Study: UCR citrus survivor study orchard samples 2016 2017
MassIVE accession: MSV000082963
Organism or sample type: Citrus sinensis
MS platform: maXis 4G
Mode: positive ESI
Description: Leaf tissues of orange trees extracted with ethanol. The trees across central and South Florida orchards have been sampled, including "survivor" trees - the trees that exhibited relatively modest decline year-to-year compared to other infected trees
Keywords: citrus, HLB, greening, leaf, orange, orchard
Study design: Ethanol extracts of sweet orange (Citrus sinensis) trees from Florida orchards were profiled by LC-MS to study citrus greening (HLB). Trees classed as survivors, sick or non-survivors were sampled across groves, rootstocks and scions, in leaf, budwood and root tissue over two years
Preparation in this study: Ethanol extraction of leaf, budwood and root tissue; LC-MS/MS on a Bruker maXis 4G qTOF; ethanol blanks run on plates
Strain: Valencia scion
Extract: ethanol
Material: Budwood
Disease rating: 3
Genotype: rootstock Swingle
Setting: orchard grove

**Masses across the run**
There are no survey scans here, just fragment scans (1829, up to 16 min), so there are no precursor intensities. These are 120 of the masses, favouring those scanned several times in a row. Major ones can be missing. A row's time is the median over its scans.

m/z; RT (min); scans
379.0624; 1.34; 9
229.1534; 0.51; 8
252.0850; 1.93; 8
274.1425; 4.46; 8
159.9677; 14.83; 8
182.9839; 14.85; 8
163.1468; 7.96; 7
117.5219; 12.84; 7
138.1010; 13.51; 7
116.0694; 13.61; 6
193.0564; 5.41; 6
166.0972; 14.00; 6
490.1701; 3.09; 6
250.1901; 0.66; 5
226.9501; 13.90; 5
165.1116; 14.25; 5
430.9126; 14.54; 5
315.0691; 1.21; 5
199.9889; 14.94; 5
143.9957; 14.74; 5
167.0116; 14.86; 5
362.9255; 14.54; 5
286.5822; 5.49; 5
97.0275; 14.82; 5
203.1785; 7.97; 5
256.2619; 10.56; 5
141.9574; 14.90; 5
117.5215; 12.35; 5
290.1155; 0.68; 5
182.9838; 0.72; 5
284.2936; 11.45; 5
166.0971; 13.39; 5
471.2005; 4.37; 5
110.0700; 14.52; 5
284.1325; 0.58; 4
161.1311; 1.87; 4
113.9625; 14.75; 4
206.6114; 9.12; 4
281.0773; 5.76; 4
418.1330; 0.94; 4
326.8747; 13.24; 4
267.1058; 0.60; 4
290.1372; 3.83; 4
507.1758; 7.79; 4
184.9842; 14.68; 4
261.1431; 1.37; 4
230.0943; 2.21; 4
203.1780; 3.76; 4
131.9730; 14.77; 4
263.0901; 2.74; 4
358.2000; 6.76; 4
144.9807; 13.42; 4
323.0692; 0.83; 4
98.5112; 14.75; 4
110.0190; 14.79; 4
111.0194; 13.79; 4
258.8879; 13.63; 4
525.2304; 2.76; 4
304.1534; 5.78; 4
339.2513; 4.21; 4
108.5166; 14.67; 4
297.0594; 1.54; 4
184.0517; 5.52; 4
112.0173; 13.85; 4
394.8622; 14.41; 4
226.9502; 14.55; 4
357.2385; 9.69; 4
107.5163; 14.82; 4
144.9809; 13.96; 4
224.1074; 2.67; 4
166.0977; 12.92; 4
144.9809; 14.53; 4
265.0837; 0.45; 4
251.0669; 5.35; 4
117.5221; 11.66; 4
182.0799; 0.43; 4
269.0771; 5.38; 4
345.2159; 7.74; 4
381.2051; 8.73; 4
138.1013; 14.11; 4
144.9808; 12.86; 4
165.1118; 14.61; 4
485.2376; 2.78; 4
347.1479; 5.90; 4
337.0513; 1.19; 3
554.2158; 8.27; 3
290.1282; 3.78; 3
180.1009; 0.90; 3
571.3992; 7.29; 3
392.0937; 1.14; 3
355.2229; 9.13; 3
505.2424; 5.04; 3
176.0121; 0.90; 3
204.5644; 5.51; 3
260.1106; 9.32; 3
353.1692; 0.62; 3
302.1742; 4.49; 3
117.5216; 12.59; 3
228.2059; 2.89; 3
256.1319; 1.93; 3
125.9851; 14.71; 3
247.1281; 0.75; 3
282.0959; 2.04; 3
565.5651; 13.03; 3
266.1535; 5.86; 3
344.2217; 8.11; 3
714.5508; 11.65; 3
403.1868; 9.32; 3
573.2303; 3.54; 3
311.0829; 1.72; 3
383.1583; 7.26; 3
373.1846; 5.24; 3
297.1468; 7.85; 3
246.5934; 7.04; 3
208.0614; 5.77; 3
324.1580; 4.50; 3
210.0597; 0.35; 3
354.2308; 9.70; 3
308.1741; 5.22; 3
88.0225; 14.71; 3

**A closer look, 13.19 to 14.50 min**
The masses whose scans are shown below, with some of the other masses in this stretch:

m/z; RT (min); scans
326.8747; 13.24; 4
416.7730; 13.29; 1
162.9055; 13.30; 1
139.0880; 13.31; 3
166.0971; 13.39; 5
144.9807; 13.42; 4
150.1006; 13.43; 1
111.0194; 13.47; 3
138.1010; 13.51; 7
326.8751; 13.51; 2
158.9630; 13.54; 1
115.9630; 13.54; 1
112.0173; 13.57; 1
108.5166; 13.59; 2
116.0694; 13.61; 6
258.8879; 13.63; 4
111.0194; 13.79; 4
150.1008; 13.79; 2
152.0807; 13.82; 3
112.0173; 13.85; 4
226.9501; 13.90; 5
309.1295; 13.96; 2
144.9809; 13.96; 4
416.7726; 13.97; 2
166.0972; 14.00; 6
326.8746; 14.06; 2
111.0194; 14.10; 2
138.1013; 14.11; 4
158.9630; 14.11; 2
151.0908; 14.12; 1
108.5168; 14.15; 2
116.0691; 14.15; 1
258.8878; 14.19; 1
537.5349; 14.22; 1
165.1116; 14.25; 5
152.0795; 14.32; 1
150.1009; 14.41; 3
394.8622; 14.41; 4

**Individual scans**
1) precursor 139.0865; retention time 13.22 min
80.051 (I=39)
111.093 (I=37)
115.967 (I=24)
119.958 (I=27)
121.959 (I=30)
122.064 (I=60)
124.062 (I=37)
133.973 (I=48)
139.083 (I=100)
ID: Best ion formula, uncertain: C7H11N2O+.

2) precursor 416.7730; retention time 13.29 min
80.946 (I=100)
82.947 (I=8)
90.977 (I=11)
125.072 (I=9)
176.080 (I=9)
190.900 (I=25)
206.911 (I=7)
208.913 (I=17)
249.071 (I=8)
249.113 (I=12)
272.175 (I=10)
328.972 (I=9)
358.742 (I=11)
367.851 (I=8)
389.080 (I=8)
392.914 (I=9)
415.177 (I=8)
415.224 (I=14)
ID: Reads as inorganic or metal-containing ion. A better scan would help confirm this.

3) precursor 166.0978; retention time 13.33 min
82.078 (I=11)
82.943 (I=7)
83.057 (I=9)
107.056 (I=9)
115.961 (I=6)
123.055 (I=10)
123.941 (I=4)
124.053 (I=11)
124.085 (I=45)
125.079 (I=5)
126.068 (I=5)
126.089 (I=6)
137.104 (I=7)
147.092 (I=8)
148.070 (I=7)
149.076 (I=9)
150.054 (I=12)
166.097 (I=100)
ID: Ion formula C8H12N3O+; adduct and structure open. A better scan would help confirm this.

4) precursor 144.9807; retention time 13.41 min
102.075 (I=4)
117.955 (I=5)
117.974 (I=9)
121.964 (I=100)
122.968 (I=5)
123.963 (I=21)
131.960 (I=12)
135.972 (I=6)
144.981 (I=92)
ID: Reads as inorganic or metal-containing ion.

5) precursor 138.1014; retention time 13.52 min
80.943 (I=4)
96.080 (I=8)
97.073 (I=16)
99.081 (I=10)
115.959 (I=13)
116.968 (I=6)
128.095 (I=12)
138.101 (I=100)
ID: Best ion formula, uncertain: C7H12N3+. A better scan would help confirm this.

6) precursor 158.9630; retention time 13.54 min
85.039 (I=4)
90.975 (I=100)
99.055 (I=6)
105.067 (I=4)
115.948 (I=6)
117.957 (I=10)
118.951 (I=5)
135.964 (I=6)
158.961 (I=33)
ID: Reads as salt cluster ion.

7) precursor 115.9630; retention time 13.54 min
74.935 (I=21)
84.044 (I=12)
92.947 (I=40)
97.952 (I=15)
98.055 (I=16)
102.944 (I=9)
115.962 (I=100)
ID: Reads as inorganic or metal-containing ion. A better scan would help confirm this.

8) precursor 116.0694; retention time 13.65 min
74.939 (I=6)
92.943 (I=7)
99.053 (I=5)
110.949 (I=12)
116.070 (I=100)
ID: Ion formula C5H10NO2+; adduct and structure open. A better scan would help confirm this.

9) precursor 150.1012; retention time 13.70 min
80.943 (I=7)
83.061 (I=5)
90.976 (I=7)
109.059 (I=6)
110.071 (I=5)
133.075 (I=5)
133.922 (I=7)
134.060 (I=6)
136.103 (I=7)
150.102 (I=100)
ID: Best ion formula, uncertain: C8H12N3+. A better scan would help confirm this.

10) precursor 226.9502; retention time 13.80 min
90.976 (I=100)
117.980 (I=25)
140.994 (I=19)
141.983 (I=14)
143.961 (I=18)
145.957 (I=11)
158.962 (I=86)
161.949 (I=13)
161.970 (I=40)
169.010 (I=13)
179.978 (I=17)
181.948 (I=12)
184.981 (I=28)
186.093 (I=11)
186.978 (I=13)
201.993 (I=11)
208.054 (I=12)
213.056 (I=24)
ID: Reads as salt cluster ion.

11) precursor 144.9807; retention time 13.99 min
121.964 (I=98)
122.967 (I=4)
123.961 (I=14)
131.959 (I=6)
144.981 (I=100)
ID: Reads as inorganic or metal-containing ion.

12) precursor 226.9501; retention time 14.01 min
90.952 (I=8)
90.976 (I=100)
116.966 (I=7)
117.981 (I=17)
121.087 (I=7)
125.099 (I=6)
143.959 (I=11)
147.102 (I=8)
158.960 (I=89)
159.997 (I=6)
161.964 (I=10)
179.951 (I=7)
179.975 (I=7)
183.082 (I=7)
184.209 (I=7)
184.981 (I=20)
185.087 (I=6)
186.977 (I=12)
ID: Reads as salt cluster ion.

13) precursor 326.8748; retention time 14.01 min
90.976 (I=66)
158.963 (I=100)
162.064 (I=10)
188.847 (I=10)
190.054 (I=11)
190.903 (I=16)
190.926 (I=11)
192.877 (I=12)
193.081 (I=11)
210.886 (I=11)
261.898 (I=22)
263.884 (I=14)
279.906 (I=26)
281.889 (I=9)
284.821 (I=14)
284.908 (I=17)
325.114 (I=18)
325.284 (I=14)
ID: Reads as inorganic or metal-containing ion. A better scan would help confirm this.

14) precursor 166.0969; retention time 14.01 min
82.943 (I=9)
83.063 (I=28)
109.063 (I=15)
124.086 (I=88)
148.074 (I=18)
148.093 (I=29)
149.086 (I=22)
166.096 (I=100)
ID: Likely formula C8H11N3O ([M+H]+, ion C8H12N3O+). A better scan would help confirm this.
Peak assignments:
- 124.086 C6H10N3+ (loss of C2H2O)
- 166.096 precursor

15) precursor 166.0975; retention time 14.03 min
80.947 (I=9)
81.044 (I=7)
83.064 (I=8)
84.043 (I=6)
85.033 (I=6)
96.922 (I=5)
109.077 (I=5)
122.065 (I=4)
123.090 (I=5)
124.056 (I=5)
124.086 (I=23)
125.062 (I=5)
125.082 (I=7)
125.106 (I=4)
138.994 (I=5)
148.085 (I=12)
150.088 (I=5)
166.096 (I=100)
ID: Likely formula C8H11N3O ([M+H]+, ion C8H12N3O+).
Possible structures for C8H11N3O [M+H]+ (probability):
- 4-amino-3-(1H-imidazol-5-yl)pent-3-en-2-one, CC(=O)C(=C(C)N)c1cnc[nH]1, p=0.09
- CC(=O)Nc1cc(C)cc(N)n1 (in silico), p=0.07
- CC(=O)Nc1ccc(C)c(N)n1 (in silico), p=0.03
- something else, p=0.81
Peak assignments:
- 81.044 C4H5N2+ (loss of C4H7NO)
- 84.043 C4H6NO+ (loss of C4H6N2)
- 109.077 C6H9N2+ (loss of C2H3NO)
- 123.090 C7H11N2+ (loss of HNCO)
- 124.086 C6H10N3+ (loss of C2H2O)
- 148.085 C8H10N3+ (loss of H2O)
- 166.096 precursor

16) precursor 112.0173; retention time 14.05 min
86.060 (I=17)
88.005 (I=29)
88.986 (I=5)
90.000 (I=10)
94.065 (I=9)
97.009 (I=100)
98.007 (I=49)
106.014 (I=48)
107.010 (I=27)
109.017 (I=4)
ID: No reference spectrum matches. Formula: undetermined.

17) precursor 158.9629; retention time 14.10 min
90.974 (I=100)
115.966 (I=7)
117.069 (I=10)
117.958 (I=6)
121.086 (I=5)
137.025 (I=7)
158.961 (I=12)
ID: Reads as salt cluster ion. A better scan would help confirm this.

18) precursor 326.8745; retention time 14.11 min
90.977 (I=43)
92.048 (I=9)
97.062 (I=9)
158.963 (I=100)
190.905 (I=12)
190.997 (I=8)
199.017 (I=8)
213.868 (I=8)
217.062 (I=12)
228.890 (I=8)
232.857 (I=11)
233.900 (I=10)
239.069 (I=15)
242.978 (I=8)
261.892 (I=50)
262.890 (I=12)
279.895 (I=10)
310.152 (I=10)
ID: Probably not a sample metabolite as such: salt cluster ion, C2H4O4Cl2F3Na3K+. A better scan would help confirm this.

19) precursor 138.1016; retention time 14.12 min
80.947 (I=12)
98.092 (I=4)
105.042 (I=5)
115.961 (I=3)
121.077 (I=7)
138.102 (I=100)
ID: Best ion formula, uncertain: C7H12N3+. A better scan would help confirm this.

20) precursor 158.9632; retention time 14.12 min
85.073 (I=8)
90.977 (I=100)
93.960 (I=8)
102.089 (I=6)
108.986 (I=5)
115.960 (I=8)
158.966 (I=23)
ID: Reads as salt cluster ion. A better scan would help confirm this.

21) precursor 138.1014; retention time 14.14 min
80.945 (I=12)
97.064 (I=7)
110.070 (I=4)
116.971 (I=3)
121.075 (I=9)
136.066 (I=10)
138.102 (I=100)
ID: Best ion formula, uncertain: C7H12N3+. A better scan would help confirm this.

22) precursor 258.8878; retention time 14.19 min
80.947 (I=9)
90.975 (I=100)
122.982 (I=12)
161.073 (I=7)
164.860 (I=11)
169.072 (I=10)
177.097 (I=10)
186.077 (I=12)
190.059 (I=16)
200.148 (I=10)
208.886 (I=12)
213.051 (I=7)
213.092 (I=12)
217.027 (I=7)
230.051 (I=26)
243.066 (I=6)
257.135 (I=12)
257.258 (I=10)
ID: Probably not a sample metabolite as such: salt cluster ion, CH5O4Cl2Na3K+. A better scan would help confirm this.

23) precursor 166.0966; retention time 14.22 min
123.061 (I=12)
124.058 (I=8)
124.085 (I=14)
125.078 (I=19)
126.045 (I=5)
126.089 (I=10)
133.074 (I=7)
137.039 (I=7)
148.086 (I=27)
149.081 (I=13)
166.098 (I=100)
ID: Ion formula C8H12N3O+; adduct and structure open. A better scan would help confirm this.

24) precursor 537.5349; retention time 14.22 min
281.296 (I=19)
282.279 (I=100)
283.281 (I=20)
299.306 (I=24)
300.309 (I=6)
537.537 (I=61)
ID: Tentatively N-[2-(hexadecanoylamino)ethyl]hexadecanamide, CCCCCCCCCCCCCCCC(=O)NCCNC(=O)CCCCCCCCCCCCCCC or a related isomer (C34H68N2O2, [M+H]+). Class: Fatty Acyls.
Peak assignments:
- 281.296 C18H37N2+
- 282.279 C18H36NO+
- 299.306 C18H39N2O+
- 537.537 precursor

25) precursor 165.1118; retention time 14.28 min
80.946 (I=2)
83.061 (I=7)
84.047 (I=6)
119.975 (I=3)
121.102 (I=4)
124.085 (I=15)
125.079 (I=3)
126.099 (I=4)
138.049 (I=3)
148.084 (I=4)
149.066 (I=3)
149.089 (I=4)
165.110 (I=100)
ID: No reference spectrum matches. Formula: undetermined. Neutral losses: NH3 to 148.084. By mass alone: 83.061 C4H7N2+.

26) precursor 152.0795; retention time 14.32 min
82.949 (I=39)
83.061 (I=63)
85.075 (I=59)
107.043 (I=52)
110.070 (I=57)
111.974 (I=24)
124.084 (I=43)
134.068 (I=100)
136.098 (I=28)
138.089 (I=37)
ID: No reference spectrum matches. Ranked ion formulas (unconfirmed): C5H11N3NaO+ 0.11. Neutral losses: H2O to 134.068, CO to 124.084. By mass alone: 85.075 C4H9N2+, 83.061 C4H7N2+.

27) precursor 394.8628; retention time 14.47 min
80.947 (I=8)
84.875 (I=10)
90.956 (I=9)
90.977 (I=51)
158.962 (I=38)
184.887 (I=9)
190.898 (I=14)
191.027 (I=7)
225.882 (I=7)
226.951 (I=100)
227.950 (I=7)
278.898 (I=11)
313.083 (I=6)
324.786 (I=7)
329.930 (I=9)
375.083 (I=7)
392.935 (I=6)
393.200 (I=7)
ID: Reads as inorganic or metal-containing ion.

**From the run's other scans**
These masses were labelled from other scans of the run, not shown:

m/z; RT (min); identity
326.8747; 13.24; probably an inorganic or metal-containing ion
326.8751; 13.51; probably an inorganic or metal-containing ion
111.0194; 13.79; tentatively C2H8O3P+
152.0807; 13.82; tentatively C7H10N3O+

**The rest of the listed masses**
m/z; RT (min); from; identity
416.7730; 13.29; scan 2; probably an inorganic or metal-containing ion
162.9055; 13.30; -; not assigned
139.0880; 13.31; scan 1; tentatively C7H11N2O+
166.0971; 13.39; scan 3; probably C8H12N3O+
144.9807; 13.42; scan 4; probably an inorganic or metal-containing ion
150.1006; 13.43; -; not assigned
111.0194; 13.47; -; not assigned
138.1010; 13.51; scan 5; tentatively C7H12N3+
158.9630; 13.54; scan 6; probably a salt cluster ion
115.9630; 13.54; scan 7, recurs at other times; probably an inorganic or metal-containing ion (perhaps background, or a peak's tail)
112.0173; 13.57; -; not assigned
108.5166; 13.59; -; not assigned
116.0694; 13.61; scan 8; probably C5H10NO2+
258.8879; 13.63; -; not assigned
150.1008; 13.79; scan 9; tentatively C8H12N3+
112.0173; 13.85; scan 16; not assigned
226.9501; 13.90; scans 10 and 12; probably a salt cluster ion
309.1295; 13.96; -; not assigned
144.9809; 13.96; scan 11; probably an inorganic or metal-containing ion
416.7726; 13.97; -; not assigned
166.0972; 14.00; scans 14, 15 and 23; probably C8H11N3O [M+H]+
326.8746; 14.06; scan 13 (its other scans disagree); probably an inorganic or metal-containing ion
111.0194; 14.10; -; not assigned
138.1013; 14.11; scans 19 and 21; tentatively C7H12N3+
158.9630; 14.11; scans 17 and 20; probably a salt cluster ion
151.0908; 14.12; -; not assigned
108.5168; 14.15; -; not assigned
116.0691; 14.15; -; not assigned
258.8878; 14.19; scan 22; probably a salt cluster ion
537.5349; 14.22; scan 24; tentatively N-[2-(hexadecanoylamino)ethyl]hexadecanamide or an isomer, C34H68N2O2 [M+H]+, usually a lab contaminant
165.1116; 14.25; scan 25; not assigned
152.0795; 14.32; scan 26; not assigned
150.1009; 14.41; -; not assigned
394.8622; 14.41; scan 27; probably an inorganic or metal-containing ion